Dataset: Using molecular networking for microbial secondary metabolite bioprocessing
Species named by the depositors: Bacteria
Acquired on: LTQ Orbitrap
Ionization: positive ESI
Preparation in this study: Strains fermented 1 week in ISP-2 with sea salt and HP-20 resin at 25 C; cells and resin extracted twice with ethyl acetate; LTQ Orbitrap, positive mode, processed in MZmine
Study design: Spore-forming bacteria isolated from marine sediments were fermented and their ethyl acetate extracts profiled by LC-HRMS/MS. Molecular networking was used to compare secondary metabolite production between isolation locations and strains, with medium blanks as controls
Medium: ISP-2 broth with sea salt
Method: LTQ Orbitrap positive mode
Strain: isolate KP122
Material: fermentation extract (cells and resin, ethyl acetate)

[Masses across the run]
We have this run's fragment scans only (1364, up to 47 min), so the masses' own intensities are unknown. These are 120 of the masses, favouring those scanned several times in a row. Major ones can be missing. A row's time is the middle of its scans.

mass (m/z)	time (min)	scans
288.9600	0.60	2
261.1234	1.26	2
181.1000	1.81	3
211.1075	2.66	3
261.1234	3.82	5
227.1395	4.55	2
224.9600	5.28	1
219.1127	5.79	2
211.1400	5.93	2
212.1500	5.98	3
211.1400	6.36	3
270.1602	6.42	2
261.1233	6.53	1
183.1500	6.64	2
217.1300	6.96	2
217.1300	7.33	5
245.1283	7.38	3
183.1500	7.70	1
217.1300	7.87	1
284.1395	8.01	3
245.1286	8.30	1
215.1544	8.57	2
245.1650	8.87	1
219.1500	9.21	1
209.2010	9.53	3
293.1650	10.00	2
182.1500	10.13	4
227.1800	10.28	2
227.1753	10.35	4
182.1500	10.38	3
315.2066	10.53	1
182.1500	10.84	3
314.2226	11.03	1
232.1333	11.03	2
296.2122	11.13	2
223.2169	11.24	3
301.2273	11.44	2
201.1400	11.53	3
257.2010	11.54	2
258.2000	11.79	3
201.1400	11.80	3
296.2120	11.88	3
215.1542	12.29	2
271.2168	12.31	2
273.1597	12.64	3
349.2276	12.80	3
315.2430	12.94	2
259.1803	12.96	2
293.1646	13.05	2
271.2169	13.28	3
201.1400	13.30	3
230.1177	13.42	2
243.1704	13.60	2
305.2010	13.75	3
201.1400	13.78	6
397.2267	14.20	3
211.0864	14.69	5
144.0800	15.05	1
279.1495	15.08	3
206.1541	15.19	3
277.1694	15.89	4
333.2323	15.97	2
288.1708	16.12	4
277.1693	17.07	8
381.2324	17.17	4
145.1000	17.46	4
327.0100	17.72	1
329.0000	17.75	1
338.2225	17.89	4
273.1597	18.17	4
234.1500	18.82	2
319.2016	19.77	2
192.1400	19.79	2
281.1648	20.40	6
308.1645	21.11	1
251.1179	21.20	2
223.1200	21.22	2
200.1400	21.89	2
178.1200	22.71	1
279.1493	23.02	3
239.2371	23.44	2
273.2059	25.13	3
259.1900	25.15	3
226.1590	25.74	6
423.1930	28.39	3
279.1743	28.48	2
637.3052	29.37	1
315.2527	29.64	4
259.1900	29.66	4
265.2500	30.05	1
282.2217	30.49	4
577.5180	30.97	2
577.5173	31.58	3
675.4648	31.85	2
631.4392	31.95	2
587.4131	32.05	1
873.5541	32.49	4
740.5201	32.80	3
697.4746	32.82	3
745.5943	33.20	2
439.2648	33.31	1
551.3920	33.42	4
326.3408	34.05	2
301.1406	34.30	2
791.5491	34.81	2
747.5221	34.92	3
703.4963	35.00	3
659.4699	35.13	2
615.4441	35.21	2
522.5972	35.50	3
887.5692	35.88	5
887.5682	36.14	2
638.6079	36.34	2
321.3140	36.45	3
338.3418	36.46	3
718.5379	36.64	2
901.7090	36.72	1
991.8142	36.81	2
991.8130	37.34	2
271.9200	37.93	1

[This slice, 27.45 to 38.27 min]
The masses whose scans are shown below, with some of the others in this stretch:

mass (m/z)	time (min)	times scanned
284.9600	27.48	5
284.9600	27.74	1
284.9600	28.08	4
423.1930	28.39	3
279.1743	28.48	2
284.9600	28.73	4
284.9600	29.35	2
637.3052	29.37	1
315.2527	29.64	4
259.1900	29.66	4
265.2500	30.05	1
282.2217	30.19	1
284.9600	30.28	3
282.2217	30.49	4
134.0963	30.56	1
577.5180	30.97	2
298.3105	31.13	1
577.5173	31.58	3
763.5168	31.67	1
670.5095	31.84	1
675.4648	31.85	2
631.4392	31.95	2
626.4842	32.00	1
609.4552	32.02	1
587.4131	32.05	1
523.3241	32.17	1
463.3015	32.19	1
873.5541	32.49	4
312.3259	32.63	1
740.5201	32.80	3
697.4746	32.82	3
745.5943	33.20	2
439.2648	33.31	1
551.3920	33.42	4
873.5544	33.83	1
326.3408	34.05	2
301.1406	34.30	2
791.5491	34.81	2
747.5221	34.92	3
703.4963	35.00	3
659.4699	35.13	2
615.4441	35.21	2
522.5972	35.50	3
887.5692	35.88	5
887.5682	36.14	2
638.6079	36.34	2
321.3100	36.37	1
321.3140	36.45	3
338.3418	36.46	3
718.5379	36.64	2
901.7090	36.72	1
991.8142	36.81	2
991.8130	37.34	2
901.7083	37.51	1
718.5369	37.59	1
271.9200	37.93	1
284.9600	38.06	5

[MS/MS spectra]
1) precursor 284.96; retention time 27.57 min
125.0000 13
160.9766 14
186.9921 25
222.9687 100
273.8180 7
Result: [M+H]+, C6H12Cl3O4P, O=P(OCCCl)(OCCCl)OCCCl, Tris(2-chloroethyl) phosphate [level 2]

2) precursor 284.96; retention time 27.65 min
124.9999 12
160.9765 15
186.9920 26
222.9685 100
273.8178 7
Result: C6H12Cl3O4P, seen as [M+H]+. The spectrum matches Tris(2-chloroethyl) phosphate, O=P(OCCCl)(OCCCl)OCCCl (MSI level 2).

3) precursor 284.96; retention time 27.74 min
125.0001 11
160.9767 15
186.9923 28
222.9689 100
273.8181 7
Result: Putatively Tris(2-chloroethyl) phosphate (C6H12Cl3O4P, [M+H]+): O=P(OCCCl)(OCCCl)OCCCl

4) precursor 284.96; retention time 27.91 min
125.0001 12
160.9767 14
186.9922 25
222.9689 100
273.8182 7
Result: Neutral formula C6H12Cl3O4P ([M+H]+); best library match Tris(2-chloroethyl) phosphate, SMILES P(=O)(OCCCl)(OCCCl)OCCCl.

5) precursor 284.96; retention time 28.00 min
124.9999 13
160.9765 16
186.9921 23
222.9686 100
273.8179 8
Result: [M+H]+ of Tris(2-chloroethyl) phosphate (C6H12Cl3O4P); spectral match. O=P(OCCCl)(OCCCl)OCCCl

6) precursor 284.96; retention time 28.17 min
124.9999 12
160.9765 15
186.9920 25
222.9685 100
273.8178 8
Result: Neutral formula C6H12Cl3O4P ([M+H]+); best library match Tris(2-chloroethyl) phosphate, SMILES O=P(OCCCl)(OCCCl)OCCCl.

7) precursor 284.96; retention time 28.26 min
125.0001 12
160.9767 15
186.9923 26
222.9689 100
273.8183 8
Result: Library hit: Tris(2-chloroethyl) phosphate; C6H12Cl3O4P; [M+H]+; O=P(OCCCl)(OCCCl)OCCCl.

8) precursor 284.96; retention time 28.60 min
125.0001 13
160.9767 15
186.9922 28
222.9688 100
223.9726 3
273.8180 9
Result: C6H12Cl3O4P, seen as [M+H]+. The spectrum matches Tris(2-chloroethyl) phosphate, O(CCCl)P(=O)(OCCCl)OCCCl (MSI level 2).

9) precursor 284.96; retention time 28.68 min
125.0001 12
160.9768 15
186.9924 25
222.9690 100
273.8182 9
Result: [M+H]+, C6H12Cl3O4P, O=P(OCCCl)(OCCCl)OCCCl, Tris(2-chloroethyl) phosphate [level 2]

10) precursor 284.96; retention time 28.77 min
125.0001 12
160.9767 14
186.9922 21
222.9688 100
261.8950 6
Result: Tris(2-chloroethyl) phosphate, C6H12Cl3O4P, [M+H]+, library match (level 2). SMILES O(CCCl)P(=O)(OCCCl)OCCCl

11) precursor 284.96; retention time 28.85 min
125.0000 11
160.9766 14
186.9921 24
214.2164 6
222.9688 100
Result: Neutral formula C6H12Cl3O4P ([M+H]+); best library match Tris(2-chloroethyl) phosphate, SMILES O=P(OCCCl)(OCCCl)OCCCl.

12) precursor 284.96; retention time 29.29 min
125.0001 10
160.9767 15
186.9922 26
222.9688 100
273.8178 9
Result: Neutral formula C6H12Cl3O4P ([M+H]+); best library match Tris(2-chloroethyl) phosphate, SMILES C(Cl)COP(=O)(OCCCl)OCCCl.

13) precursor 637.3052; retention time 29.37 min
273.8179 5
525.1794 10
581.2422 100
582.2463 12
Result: Unassigned.

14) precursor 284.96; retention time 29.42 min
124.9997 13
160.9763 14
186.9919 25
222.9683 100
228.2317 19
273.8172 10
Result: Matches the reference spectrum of Tris(2-chloroethyl) phosphate. Formula C6H12Cl3O4P, ion [M+H]+, structure O=P(OCCCl)(OCCCl)OCCCl. A positional isomer or stereoisomer could give the same spectrum.

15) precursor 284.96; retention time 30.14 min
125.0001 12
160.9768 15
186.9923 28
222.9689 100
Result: Level 2: Tris(2-chloroethyl) phosphate | C6H12Cl3O4P | [M+H]+ | O=P(OCCCl)(OCCCl)OCCCl

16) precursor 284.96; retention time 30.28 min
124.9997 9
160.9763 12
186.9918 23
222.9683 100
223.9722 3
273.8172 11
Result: Tris(2-chloroethyl) phosphate, C6H12Cl3O4P, [M+H]+, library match (level 2). SMILES O=P(OCCCl)(OCCCl)OCCCl

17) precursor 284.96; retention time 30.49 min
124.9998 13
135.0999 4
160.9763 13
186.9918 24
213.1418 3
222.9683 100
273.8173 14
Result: [M+H]+ of Tris(2-chloroethyl) phosphate (C6H12Cl3O4P); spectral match. O=P(OCCCl)(OCCCl)OCCCl

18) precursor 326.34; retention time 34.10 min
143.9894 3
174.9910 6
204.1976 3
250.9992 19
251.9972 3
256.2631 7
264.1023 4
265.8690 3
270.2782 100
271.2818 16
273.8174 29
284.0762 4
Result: Unassigned.

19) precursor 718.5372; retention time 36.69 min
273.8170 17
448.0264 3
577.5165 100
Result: Lipid: PE 34:1 (C39H76NO8P, [M+H]+). Only the total of carbons and double bonds is known.

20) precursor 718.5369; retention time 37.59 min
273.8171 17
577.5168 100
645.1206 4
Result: PE 34:1, C39H76NO8P, [M+H]+; phosphatidylethanolamine by its class-specific fragments.

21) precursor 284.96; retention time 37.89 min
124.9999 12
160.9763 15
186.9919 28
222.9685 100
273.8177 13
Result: Neutral formula C6H12Cl3O4P ([M+H]+); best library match Tris(2-chloroethyl) phosphate, SMILES O=P(OCCCl)(OCCCl)OCCCl.

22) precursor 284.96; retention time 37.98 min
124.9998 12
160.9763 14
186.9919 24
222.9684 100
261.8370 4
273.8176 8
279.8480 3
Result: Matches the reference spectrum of Tris(2-chloroethyl) phosphate. Formula C6H12Cl3O4P, ion [M+H]+, structure O=P(OCCCl)(OCCCl)OCCCl. Isomers are not excluded.

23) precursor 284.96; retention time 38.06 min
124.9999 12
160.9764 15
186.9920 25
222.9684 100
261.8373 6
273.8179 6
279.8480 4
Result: [M+H]+, C6H12Cl3O4P, O=P(OCCCl)(OCCCl)OCCCl, Tris(2-chloroethyl) phosphate [level 2] No standard was run, so an isomer is possible.

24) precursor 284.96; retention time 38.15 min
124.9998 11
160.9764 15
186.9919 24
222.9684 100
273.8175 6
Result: Level 2: Tris(2-chloroethyl) phosphate | C6H12Cl3O4P | [M+H]+ | O=P(OCCCl)(OCCCl)OCCCl

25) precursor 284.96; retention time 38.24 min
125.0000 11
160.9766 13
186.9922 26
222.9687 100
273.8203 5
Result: C6H12Cl3O4P, seen as [M+H]+. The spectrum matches Tris(2-chloroethyl) phosphate, O=P(OCCCl)(OCCCl)OCCCl (MSI level 2).

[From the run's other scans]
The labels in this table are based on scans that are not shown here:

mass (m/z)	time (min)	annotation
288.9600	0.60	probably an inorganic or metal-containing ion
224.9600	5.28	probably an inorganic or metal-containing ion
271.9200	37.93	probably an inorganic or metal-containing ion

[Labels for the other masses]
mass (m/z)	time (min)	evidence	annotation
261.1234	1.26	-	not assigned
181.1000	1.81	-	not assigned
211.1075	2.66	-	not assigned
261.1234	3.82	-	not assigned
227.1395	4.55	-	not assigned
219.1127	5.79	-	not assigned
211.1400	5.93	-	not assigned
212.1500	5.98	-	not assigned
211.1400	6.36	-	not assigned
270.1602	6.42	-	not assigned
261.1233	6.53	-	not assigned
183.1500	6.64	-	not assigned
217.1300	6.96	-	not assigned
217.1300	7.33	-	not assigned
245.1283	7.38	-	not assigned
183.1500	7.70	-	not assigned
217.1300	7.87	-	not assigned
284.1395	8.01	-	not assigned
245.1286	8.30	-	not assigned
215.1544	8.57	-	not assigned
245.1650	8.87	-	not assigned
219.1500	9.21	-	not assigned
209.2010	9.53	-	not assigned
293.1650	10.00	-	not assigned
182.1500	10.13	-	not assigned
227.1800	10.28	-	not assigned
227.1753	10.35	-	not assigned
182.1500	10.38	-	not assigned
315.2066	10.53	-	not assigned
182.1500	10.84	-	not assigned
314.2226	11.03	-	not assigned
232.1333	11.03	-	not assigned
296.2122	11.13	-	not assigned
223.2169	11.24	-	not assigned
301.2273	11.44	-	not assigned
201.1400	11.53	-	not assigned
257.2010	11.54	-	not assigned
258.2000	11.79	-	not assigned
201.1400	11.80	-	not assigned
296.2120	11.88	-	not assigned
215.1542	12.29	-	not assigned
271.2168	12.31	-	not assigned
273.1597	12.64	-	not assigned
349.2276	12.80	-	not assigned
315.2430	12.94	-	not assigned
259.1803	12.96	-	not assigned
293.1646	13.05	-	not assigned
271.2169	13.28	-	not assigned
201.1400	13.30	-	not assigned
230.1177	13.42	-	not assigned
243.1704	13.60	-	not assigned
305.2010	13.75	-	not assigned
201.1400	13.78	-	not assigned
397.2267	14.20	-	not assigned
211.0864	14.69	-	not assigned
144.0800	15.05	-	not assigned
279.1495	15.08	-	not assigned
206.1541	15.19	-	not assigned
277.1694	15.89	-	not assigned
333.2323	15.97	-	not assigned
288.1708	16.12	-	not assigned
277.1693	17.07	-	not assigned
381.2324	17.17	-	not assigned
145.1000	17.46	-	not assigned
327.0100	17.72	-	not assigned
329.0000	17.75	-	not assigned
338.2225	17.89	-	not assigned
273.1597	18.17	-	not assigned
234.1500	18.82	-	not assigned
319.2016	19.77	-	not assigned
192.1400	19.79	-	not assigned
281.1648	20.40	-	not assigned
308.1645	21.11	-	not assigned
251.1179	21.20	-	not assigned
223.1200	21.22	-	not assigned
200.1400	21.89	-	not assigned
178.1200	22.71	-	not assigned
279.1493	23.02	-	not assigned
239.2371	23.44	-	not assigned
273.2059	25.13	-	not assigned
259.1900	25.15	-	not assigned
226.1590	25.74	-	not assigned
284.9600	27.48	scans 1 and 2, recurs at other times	putatively Tris(2-chloroethyl) phosphate, C6H12Cl3O4P [M+H]+, usually a lab contaminant (perhaps background, or a peak's tail)
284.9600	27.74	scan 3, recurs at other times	putatively Tris(2-chloroethyl) phosphate, C6H12Cl3O4P [M+H]+, usually a lab contaminant (perhaps background, or a peak's tail)
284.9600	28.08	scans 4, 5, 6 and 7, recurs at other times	putatively Tris(2-chloroethyl) phosphate, C6H12Cl3O4P [M+H]+, usually a lab contaminant (perhaps background, or a peak's tail)
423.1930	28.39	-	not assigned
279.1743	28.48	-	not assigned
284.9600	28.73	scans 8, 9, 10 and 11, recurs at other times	putatively Tris(2-chloroethyl) phosphate, C6H12Cl3O4P [M+H]+, usually a lab contaminant (perhaps background, or a peak's tail)
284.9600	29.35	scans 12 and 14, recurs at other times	putatively Tris(2-chloroethyl) phosphate, C6H12Cl3O4P [M+H]+, usually a lab contaminant (perhaps background, or a peak's tail)
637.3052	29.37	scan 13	not assigned
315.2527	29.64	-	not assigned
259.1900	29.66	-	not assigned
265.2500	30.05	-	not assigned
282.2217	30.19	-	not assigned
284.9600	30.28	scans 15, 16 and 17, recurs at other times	putatively Tris(2-chloroethyl) phosphate, C6H12Cl3O4P [M+H]+, usually a lab contaminant (perhaps background, or a peak's tail)
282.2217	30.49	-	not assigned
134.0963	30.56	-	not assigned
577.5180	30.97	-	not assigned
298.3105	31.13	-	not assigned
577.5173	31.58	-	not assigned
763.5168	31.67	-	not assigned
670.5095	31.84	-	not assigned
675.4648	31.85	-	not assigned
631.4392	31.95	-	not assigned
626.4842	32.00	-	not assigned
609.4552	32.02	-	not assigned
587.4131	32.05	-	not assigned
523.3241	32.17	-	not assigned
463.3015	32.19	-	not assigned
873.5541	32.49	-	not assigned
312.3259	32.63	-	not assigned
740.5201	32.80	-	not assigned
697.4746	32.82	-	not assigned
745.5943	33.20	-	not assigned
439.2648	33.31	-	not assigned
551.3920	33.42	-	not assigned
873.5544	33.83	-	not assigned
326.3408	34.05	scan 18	not assigned
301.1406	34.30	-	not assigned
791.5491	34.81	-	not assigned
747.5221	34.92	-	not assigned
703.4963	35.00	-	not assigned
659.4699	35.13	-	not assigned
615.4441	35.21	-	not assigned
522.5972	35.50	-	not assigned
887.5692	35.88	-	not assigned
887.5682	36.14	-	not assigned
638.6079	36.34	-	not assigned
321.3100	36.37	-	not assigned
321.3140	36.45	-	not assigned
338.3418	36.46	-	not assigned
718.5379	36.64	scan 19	PE 34:1, C39H76NO8P [M+H]+
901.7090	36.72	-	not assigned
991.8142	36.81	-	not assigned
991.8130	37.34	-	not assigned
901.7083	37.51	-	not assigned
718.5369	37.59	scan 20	PE 34:1, C39H76NO8P [M+H]+
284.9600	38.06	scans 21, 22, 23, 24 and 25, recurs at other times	putatively Tris(2-chloroethyl) phosphate, C6H12Cl3O4P [M+H]+, usually a lab contaminant (perhaps background, or a peak's tail)